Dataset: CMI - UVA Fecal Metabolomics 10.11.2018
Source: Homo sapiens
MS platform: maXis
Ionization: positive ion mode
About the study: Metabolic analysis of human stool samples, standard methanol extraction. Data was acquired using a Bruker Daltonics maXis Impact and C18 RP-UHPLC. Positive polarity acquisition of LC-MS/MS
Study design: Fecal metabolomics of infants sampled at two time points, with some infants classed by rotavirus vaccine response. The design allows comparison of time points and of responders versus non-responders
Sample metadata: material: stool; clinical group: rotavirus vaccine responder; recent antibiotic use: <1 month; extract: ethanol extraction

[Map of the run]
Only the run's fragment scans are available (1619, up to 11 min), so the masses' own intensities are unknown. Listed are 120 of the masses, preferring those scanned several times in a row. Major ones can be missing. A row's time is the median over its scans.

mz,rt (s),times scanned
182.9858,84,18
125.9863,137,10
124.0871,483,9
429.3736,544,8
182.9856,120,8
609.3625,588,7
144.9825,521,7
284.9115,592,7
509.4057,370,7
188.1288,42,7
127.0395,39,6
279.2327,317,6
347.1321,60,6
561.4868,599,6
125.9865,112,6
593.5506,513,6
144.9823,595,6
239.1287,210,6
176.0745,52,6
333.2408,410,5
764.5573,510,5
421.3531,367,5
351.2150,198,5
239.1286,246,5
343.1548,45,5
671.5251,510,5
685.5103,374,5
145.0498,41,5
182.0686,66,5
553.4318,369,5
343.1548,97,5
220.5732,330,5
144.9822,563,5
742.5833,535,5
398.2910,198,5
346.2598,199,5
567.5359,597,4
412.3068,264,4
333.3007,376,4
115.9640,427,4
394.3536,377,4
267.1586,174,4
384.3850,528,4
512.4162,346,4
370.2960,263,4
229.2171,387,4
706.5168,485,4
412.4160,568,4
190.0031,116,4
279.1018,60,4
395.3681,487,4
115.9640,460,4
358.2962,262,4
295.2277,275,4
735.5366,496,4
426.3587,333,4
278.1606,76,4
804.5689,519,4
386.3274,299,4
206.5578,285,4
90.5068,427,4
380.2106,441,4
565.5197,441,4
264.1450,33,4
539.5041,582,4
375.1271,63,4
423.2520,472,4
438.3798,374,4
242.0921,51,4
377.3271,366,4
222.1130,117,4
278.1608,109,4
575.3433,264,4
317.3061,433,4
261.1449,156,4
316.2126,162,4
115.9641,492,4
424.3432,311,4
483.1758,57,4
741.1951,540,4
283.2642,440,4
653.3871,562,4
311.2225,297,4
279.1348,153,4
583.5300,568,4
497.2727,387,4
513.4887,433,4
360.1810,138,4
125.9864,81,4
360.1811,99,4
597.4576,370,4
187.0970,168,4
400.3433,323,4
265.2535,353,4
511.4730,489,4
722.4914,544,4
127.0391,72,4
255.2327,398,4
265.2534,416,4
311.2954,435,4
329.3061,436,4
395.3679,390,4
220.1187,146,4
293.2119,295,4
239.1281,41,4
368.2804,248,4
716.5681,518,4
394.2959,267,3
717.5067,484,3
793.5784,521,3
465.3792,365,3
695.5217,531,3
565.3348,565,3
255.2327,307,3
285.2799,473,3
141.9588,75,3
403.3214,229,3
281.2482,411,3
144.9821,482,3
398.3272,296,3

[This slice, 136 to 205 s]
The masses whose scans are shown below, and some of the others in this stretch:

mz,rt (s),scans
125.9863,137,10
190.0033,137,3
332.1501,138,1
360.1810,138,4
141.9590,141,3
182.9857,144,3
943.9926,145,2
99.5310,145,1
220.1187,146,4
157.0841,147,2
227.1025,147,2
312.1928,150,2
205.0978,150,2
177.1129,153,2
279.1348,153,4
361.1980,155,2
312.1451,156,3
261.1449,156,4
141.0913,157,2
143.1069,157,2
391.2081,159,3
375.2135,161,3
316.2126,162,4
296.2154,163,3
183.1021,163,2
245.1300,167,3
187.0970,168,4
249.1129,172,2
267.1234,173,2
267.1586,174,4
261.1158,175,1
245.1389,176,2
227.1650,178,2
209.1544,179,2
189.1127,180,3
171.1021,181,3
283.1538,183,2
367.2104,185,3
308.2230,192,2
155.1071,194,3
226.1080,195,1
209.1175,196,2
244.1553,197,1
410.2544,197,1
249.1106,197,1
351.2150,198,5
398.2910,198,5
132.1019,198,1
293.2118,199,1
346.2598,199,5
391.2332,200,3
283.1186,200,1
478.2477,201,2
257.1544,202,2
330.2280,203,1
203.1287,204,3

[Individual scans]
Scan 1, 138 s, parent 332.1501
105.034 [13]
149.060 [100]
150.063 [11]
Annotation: C18H18O5, seen as [M+NH4]+; assigned to Diethylene glycol dibenzoate, O=C(OCCOCCOC(=O)c1ccccc1)c1ccccc1. Estimated probability 0.97. Likely class: Benzene and substituted derivatives.
Structure candidates for C18H18O5 [M+NH4]+, most likely first:
- Diethylene glycol dibenzoate, O=C(OCCOCCOC(=O)c1ccccc1)c1ccccc1 (97%)
- something else (3%)
Peak assignments:
- 105.034 C7H5O+ benzoyl
- 149.060 C9H9O2+ (piece *CCOC(=O)c1ccccc1)

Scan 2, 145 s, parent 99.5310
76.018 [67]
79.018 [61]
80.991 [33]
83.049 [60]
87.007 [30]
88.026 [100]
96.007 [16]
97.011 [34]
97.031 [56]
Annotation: Unknown.

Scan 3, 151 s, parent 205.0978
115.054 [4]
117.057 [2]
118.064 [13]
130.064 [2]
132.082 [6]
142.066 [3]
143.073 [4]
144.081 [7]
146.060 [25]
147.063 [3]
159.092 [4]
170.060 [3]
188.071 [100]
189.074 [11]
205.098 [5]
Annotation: C11H12N2O2, seen as [M+H]+. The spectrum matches Tryptophan, NC(Cc1c[nH]c2ccccc12)C(=O)O (MSI level 2). Alternative with the same formula: O=C(O)CNCc1c[nH]c2ccccc12.
Peak assignments:
- 115.054 C9H7+ (loss of C2H6N2O2)
- 118.064 C8H8N+ (loss of C3H5NO2)
- 130.064 C9H8N+ (loss of C2H5NO2)
- 132.082 C9H10N+ (loss of C2H3NO2)
- 142.066 C10H8N+ (loss of CH5NO2)
- 144.081 C10H10N+ (loss of CH3NO2)
- 146.060 C9H8NO+ (loss of C2H5NO)
- 159.092 C10H11N2+ (loss of CH2O2)
- 170.060 C11H8NO+ (loss of H2O + NH3)
- 188.071 C11H10NO2+ (loss of NH3)
- 205.098 precursor

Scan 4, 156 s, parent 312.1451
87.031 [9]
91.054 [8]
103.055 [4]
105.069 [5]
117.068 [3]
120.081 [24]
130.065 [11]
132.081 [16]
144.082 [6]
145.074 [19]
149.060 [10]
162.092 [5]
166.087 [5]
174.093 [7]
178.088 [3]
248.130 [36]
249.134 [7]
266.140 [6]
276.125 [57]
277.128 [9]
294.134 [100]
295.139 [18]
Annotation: C15H22NO6+; most likely C15H21NO6 as [M+H]+. No structure assigned. Estimated probability 0.99.
Structure candidates for C15H21NO6 [M+H]+, most likely first:
- CC1OC(O)(CNC(Cc2ccccc2)C(=O)O)C(O)C1O (in silico) (13%)
- something else (87%)
Peak assignments:
- 91.054 C7H7+
- 105.069 C8H9+
- 120.081 C8H10N+ (loss of C7H12O6)
- 130.065 C9H8N+ (loss of C6H14O6)
- 132.081 C9H10N+ (loss of C6H12O6)
- 149.060 C9H9O2+ (loss of C6H13NO4)
- 162.092 C10H12NO+ (loss of C5H10O5)
- 166.087 C9H12NO2+ (loss of C6H10O4)
- 294.134 C15H20NO5+ (loss of H2O)

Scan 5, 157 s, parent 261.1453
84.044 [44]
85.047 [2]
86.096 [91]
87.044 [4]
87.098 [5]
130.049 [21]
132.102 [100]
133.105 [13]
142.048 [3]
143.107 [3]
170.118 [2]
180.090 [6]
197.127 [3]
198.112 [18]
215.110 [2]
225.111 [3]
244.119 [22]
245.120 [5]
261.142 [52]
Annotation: gamma-Glutamylleucine, C11H20N2O5, [M+H]+, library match (level 2). SMILES C(=O)(CCC(N)C(=O)O)NC(CC(C)C)C(=O)O A positional isomer or stereoisomer could give the same spectrum.
Peak assignments:
- 84.044 C4H6NO+ (loss of C7H15NO4)
- 86.096 C5H12N+ (loss of C6H9NO5)
- 130.049 C5H8NO3+ (loss of C6H13NO2)
- 132.102 C6H14NO2+ (loss of C5H7NO3)
- 170.118 C9H16NO2+ (loss of C2H5NO3)
- 198.112 C10H16NO3+ (loss of CH5NO2)
- 261.142 precursor

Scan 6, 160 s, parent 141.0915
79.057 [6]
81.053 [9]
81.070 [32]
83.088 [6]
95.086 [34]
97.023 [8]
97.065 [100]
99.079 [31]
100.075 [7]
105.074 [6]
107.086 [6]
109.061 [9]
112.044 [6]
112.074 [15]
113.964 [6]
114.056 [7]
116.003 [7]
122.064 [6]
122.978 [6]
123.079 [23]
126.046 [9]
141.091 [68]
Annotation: The ion is C8H13O2+. Estimated probability 0.99.
Peak assignments:
- 81.070 C6H9+ (loss of C2H4O2)
- 95.086 C7H11+ (loss of CH2O2)
- 97.065 C6H9O+ (loss of C2H4O)
- 141.091 precursor

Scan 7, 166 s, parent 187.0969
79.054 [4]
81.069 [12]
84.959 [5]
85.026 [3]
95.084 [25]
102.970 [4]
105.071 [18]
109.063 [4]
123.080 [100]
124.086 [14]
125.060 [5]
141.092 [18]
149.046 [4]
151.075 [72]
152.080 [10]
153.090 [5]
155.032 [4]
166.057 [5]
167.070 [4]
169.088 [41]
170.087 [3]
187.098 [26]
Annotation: C9H15O4+; most likely C9H14O4 as [M+H]+. No structure assigned. Estimated probability 0.91.
Peak assignments:
- 81.069 C6H9+ (loss of C3H6O4)
- 105.071 C8H9+
- 123.080 C8H11O+ (loss of CH2O2 + H2O)
- 125.060 C7H9O2+ (loss of C2H6O2)
- 141.092 C8H13O2+ (loss of CH2O2)
- 151.075 C9H11O2+ (loss of 2 H2O)
- 187.098 precursor

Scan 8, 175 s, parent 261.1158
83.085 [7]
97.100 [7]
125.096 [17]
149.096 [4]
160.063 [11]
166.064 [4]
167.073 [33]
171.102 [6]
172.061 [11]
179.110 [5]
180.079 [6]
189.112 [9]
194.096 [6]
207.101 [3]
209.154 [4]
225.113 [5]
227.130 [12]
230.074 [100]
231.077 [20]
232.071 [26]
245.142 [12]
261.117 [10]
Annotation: [M+H]+ of C15H17ClN2; best candidate, uncertain: 3-(4-chlorophenyl)-N-methyl-3-pyridin-2-ylpropan-1-amine, CNCCC(c1ccc(Cl)cc1)c1ccccn1. Estimated probability 0.63.
Structure candidates for C15H17ClN2 [M+H]+, most likely first:
- 3-(4-chlorophenyl)-N-methyl-3-pyridin-2-ylpropan-1-amine, CNCCC(c1ccc(Cl)cc1)c1ccccn1 (63%)
- something else (37%)
Peak assignments:
- 83.085 C6H11+ (loss of C9H7ClN2)
- 97.100 C7H13+ (loss of C8H5ClN2)
- 167.073 C12H9N+•
- 230.074 C14H13ClN+ (loss of CH5N)
- 261.117 precursor

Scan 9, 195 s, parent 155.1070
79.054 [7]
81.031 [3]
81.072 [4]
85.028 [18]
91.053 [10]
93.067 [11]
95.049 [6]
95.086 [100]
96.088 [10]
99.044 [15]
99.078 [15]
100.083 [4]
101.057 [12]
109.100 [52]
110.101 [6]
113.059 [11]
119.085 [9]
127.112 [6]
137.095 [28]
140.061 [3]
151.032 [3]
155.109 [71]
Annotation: Losses from the precursor: H2O to 137.095, CH2O2 to 109.100, C4H8 to 99.044, C2H4O2 to 95.086. Low-mass fragments fit 127.112 C8H15O+, 95.086 C7H11+, 95.049 C6H7O+, 85.028 C4H5O2+, 79.054 C6H7+.

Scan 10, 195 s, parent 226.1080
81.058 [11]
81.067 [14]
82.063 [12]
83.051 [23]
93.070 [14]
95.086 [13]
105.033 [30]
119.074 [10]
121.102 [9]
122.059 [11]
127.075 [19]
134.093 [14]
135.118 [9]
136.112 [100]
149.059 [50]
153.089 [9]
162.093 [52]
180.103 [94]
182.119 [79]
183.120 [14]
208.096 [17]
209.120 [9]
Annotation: Best ion formula, uncertain: C11H16NO4+. This scan alone may not settle the call.

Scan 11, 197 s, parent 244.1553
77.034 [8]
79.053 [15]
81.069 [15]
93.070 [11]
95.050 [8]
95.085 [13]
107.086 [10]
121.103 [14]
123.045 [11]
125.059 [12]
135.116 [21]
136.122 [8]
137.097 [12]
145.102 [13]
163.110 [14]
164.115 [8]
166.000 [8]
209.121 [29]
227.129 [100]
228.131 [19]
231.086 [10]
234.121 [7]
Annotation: Best ion formula, uncertain: C12H22NO4+.

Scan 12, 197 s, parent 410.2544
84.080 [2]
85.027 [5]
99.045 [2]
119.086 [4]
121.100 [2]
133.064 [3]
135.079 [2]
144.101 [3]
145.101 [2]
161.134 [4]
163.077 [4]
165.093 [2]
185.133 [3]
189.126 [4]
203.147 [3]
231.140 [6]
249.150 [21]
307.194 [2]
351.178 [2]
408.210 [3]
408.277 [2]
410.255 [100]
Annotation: Best ion formula, uncertain: C22H36NO6+.

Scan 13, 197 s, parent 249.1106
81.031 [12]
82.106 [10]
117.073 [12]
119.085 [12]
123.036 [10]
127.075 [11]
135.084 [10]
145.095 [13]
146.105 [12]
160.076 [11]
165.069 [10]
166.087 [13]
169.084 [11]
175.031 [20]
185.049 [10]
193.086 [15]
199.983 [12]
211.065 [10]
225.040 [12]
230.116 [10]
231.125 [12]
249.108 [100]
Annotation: Best ion formula, uncertain: C12H18NaO4+. This scan alone may not settle the call.

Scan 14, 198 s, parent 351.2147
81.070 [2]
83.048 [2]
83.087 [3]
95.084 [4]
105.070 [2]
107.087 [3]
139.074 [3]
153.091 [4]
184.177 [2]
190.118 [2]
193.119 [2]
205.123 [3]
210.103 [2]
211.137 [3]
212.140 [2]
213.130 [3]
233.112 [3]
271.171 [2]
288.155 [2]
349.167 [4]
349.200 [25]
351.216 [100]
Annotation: Best ion formula, uncertain: C18H32NaO5+. This scan alone may not settle the call.

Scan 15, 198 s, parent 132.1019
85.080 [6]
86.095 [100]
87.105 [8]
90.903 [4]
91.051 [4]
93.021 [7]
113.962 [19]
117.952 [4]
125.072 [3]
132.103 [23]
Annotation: The ion is C6H14NO2+. This scan alone may not settle the call.

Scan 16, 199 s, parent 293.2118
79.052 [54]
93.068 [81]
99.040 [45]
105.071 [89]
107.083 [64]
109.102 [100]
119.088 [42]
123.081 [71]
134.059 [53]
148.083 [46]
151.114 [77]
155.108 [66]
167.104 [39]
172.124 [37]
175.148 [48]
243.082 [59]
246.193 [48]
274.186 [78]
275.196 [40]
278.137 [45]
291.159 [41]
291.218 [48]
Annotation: The ion is C18H29O3+. Much of the strong signal is not assigned to this ion.

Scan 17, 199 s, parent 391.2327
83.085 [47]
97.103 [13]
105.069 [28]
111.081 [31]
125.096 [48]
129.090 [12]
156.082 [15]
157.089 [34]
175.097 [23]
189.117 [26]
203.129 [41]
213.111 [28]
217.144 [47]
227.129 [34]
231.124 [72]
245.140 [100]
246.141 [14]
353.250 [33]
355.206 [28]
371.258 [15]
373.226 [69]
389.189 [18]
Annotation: Best ion formula, uncertain: C19H35O8+. This scan alone may not settle the call.

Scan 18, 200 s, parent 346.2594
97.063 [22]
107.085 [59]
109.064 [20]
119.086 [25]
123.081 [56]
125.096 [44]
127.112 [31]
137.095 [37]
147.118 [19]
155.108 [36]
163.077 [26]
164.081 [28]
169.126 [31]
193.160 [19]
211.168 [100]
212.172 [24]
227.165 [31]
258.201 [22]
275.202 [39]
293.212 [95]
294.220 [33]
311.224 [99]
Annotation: Best ion formula, uncertain: C18H36NO5+.

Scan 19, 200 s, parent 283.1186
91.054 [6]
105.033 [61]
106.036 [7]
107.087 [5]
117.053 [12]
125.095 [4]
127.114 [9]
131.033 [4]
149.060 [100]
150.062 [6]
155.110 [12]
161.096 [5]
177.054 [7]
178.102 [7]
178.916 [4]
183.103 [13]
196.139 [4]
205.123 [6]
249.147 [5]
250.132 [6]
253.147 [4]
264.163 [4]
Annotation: Best ion formula, uncertain: C14H19O6+. Estimated probability 0.83.
Peak assignments:
- 91.054 C7H7+ (loss of C7H12O6)
- 105.033 C7H5O+ (loss of C7H14O5)
- 125.095 C8H13O+ (loss of C6H6O5)
- 131.033 C5H7O4+ (loss of C9H12O2)
- 149.060 C9H9O2+ (loss of C5H10O4)
- 161.096 C11H13O+ (loss of C3H6O5)
- 177.054 C10H9O3+ (loss of C4H10O3)
- 205.123 C13H17O2+ (loss of CH2O4)

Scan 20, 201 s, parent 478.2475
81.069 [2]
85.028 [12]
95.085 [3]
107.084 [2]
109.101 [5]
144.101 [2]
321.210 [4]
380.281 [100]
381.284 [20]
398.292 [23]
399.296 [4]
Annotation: Best ion formula, uncertain: C22H40NO8S+. Estimated probability 0.61.
Peak assignments:
- 85.028 C4H5O2+
- 109.101 C8H13+
- 321.210 C16H33O4S+ (loss of C6H7NO4)
- 380.281 C22H38NO4+ (loss of H2O4S)

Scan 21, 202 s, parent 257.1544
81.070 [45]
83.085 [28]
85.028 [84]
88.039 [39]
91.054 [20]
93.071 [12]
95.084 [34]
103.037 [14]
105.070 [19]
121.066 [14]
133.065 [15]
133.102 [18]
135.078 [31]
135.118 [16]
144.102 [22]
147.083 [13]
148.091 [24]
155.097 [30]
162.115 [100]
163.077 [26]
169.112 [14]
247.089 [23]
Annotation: Best ion formula, uncertain: C17H21O2+. This scan alone may not settle the call.

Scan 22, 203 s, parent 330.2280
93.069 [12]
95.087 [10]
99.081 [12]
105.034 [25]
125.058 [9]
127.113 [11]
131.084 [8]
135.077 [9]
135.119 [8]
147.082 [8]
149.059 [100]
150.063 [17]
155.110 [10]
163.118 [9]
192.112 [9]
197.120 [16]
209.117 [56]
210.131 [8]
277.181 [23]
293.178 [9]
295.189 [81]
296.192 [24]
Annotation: The ion is C17H32NO5+.

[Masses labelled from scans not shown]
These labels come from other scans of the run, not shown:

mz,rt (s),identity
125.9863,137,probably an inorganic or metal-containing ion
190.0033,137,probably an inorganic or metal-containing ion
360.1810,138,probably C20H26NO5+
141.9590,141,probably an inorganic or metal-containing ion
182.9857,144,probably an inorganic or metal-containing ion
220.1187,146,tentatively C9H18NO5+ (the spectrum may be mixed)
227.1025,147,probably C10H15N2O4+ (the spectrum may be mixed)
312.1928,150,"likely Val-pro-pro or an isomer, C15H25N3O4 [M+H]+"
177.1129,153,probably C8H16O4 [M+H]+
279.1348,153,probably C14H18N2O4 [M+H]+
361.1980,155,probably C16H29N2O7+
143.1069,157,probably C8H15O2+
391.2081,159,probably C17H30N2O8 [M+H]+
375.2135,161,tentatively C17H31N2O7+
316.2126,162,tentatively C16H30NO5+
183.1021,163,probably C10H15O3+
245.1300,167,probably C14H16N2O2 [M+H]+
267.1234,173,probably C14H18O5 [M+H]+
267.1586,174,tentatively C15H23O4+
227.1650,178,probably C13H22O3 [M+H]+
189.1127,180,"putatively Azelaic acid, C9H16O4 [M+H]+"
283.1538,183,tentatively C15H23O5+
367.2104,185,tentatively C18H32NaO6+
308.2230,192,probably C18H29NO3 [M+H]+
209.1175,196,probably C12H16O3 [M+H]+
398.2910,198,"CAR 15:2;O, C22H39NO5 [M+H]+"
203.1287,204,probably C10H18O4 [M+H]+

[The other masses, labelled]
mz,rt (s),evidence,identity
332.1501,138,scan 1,"Diethylene glycol dibenzoate, C18H18O5 [M+NH4]+, usually a lab contaminant"
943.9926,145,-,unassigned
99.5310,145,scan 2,unassigned
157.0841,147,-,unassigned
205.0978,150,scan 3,"putatively Tryptophan or an isomer, C11H12N2O2 [M+H]+"
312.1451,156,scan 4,probably C15H21NO6 [M+H]+
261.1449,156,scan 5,"putatively gamma-Glutamylleucine or an isomer, C11H20N2O5 [M+H]+"
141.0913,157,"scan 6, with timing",probably [M+H-2H2O]+ of the molecule that gives 177.1129 (C8H16O4)
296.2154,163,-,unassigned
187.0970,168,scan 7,probably C9H14O4 [M+H]+
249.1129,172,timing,probably [M+H-H2O]+ of the molecule that gives 267.1234 (C14H18O5)
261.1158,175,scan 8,"tentatively 3-(4-chlorophenyl)-N-methyl-3-pyridin-2-ylpropan-1-amine, C15H17ClN2 [M+H]+"
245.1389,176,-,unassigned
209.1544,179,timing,probably [M+H-H2O]+ of the molecule that gives 227.1650 (C13H22O3)
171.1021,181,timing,probably [M+H-H2O]+ of the molecule that gives 189.1127 (putatively Azelaic acid)
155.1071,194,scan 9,unassigned
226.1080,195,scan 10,tentatively C11H16NO4+
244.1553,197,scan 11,tentatively C12H22NO4+
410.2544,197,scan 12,tentatively C22H36NO6+
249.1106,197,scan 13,tentatively C12H18NaO4+
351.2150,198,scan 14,tentatively C18H32NaO5+
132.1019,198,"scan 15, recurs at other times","probably C6H14NO2+ (perhaps background, or a peak's tail)"
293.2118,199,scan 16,probably C18H29O3+ (the spectrum may be mixed)
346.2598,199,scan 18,tentatively C18H36NO5+
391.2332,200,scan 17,tentatively C19H35O8+
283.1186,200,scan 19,tentatively C14H19O6+
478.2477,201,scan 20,tentatively C22H40NO8S+
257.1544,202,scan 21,tentatively C17H21O2+
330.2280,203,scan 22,probably C17H32NO5+

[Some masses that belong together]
- At 153 s, 2 masses probably come from one molecule, C8H16O4: 177.1129 [M+H]+ and 141.0913 [M+H-2H2O]+.
- At 173 s, 2 masses probably come from one molecule, C14H18O5: 267.1234 [M+H]+ and 249.1129 [M+H-H2O]+.
- At 178 s, 2 masses probably come from one molecule, C13H22O3: 227.1650 [M+H]+ and 209.1544 [M+H-H2O]+.
- At 180 s, 2 masses probably come from one molecule, putatively Azelaic acid (C9H16O4): 189.1127 [M+H]+ and 171.1021 [M+H-H2O]+.